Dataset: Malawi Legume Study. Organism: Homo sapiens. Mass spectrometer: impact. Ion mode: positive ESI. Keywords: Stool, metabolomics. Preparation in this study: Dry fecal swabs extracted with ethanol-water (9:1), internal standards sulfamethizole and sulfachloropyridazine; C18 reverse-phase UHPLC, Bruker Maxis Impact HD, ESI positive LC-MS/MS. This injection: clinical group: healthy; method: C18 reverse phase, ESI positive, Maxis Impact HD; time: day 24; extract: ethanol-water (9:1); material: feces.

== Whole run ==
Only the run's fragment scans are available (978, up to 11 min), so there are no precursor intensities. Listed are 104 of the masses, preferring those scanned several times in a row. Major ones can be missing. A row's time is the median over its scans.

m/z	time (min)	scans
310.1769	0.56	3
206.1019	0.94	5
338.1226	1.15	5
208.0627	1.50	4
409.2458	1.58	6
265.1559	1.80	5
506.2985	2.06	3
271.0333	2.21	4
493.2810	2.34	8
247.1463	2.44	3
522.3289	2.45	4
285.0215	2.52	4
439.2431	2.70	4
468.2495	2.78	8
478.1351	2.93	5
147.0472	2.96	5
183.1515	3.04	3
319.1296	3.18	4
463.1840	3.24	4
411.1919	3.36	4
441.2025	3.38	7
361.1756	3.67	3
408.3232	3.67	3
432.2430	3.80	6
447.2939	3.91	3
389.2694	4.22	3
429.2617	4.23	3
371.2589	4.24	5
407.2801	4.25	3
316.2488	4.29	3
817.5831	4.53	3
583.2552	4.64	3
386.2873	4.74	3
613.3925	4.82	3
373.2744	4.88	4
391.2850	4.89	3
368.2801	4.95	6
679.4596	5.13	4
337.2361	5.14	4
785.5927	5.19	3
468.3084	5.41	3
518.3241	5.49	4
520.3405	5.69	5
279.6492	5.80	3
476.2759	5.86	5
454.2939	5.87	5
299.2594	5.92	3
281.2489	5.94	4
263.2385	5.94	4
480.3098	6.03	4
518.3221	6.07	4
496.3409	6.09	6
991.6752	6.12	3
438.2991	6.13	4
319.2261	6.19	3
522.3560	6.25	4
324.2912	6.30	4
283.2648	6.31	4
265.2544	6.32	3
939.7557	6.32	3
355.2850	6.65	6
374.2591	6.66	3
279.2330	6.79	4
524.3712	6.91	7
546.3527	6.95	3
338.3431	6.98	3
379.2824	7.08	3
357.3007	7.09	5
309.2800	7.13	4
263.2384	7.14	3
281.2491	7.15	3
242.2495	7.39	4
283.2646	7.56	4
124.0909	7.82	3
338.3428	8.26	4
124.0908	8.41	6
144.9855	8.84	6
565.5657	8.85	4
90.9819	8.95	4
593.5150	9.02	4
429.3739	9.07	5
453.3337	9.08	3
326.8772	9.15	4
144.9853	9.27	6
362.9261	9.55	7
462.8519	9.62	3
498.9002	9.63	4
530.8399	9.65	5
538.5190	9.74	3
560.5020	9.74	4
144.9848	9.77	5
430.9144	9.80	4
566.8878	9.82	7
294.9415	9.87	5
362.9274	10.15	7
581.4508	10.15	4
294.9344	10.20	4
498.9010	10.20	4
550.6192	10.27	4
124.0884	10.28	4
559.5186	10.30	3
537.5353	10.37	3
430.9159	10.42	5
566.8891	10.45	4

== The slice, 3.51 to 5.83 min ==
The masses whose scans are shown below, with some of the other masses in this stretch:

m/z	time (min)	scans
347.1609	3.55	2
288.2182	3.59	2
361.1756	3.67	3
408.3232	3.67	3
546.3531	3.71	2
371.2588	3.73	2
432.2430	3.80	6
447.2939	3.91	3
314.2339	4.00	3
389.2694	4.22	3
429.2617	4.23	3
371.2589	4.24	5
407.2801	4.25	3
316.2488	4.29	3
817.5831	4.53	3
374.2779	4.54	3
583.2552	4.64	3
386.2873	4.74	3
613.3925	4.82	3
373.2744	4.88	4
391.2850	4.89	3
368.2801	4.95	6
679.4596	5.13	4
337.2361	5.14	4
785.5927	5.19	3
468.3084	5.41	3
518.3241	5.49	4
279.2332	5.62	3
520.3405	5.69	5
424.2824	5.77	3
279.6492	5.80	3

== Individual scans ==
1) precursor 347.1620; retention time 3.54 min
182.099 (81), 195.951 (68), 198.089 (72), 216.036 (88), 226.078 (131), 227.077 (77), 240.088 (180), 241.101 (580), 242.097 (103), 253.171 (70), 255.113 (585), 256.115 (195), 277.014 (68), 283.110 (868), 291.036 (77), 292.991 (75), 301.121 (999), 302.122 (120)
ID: Ion formula probably C18H23N2O5+. This scan alone may not settle the call.

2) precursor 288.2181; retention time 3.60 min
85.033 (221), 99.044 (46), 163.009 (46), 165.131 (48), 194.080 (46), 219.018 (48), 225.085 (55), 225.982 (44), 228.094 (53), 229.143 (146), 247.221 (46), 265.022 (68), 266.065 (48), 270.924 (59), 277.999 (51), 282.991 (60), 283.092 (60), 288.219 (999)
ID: Composition C15H30NO4+; not identified further. This scan alone may not settle the call.

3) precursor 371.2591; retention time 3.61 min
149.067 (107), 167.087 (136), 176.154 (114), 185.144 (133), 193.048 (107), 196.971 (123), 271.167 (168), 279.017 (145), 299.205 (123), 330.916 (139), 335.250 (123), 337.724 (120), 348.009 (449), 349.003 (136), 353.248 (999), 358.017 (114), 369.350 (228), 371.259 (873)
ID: Composition C24H35O3+; not identified further. Much of the strong signal is not assigned to this ion.

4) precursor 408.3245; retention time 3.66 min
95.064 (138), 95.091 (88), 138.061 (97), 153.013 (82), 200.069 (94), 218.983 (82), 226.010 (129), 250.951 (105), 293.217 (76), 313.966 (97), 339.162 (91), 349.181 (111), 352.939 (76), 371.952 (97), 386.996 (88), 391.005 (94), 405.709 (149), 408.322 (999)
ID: Ion formula probably C23H42N3O3+. This scan alone may not settle the call.

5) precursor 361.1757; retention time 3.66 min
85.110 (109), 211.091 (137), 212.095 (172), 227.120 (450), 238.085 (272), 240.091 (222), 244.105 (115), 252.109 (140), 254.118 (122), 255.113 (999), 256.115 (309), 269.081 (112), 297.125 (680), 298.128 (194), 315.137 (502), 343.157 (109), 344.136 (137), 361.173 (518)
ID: Ion formula probably C19H25N2O5+.
Peak formulas, by exact mass: 254.118 C16H16NO2+ (loss of C3H9NO3) | 255.113 C15H15N2O2+ (loss of C4H10O3) | 269.081 C16H13O4+ | 297.125 C17H17N2O3+ | 361.173 C19H25N2O5+ precursor
Possible structures for C19H24N2O5 [M+H]+ (probability): CCOC(=O)C(=NO)C1=NC2(CCCC2)Cc2cc(OC)c(OC)cc21 (0.44) | CCOC(=O)c1[nH]c(C=C2NC(=O)C(C)=C2CC)c(CC(=O)OC)c1C (0.04) | other (0.52)

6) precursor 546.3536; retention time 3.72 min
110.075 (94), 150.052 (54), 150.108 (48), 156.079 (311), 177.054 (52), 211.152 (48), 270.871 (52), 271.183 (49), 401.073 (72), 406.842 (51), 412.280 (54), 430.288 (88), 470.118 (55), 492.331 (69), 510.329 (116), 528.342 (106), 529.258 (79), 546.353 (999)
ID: Composition C30H48N3O6+; not identified further. This scan alone may not settle the call.

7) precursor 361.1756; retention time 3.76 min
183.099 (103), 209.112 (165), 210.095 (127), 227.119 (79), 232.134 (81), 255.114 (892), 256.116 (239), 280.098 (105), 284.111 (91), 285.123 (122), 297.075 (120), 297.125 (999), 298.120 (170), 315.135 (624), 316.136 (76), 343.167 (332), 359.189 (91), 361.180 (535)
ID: Mass differences fit H2O to 343.167, C2H6O to 315.135. Tentative formulas, best first: C19H25N2O5+ 0.82. Top candidate: [M+H]+ of C19H24N2O5. If C19H25N2O5+: fragment formulas: 343.167 C19H23N2O4+, 315.135 C17H19N2O4+, 297.125 C17H17N2O3+, 285.123 C16H17N2O3+, 280.098 C17H14NO3+, 255.114 C15H15N2O2+, 232.134 C14H18NO2+, 227.119 C14H15N2O+, 209.112 C7H17N2O5+, 183.099 C5H15N2O5+.

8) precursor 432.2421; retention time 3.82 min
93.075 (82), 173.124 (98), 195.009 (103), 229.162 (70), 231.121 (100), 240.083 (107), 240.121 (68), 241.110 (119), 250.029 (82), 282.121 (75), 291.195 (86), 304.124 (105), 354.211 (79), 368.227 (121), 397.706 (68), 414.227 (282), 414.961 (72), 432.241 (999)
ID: Mass differences fit CH2O2 + H2O to 368.227, C8H13NO5 to 229.162.

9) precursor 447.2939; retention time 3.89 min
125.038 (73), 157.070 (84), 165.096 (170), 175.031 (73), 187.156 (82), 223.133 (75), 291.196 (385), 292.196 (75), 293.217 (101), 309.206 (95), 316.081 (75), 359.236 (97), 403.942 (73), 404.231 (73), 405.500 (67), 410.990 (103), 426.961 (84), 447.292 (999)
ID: Ion formula probably C21H44NaO8+. This ion alone may not settle the call.

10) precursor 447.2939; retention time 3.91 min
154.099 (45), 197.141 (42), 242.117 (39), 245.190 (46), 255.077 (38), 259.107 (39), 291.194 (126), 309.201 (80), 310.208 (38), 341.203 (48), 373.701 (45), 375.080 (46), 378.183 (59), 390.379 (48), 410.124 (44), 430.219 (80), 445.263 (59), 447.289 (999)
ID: Ion formula probably C21H44NaO8+. This ion alone may not settle the call.

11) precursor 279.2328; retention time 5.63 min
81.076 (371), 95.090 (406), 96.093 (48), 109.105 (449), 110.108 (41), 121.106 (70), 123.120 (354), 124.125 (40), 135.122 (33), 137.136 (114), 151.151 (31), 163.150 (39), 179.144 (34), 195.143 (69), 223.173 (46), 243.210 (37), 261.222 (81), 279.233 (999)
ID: Composition C18H31O2+; not identified further. This scan alone may not settle the call. Much of the strong signal is not assigned to this ion.

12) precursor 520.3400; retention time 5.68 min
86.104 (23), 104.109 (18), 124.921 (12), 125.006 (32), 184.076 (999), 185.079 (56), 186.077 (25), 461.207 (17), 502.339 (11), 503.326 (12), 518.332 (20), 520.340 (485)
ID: Ion C26H51NO7P+, likely [M+H]+ of C26H50NO7P; structure open. This scan alone may not settle the call.
Peak formulas, by exact mass: 184.076 C12H10NO+ | 520.340 C26H51NO7P+ precursor

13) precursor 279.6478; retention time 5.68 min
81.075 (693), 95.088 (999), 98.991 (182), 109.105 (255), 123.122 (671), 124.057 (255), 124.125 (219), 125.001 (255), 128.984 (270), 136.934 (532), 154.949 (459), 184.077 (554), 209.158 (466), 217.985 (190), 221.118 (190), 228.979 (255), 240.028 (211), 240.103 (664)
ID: No confident match or formula.

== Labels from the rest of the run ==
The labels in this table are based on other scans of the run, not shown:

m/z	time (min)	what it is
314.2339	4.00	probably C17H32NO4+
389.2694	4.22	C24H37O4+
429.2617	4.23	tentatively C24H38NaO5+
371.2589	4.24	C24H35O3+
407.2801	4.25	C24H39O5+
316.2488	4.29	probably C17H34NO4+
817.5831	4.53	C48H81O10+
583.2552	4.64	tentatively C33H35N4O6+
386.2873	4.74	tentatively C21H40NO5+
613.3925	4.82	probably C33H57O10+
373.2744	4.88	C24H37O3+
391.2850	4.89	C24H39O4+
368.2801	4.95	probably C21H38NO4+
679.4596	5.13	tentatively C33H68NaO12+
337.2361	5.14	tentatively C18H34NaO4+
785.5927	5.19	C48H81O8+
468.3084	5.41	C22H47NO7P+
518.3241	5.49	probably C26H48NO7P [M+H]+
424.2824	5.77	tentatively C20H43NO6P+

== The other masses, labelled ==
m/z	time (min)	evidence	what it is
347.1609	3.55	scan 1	tentatively C18H23N2O5+
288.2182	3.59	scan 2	probably C15H30NO4+
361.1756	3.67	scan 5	tentatively C19H25N2O5+
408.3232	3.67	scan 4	tentatively C23H42N3O3+
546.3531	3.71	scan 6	probably C30H48N3O6+
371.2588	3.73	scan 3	probably C24H35O3+ (the spectrum may be mixed)
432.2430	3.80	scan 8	no label
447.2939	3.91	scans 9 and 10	tentatively C21H44NaO8+
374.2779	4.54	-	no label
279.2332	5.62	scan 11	probably C18H31O2+ (the spectrum may be mixed)
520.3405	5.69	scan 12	probably C26H50NO7P [M+H]+
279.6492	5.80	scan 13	no label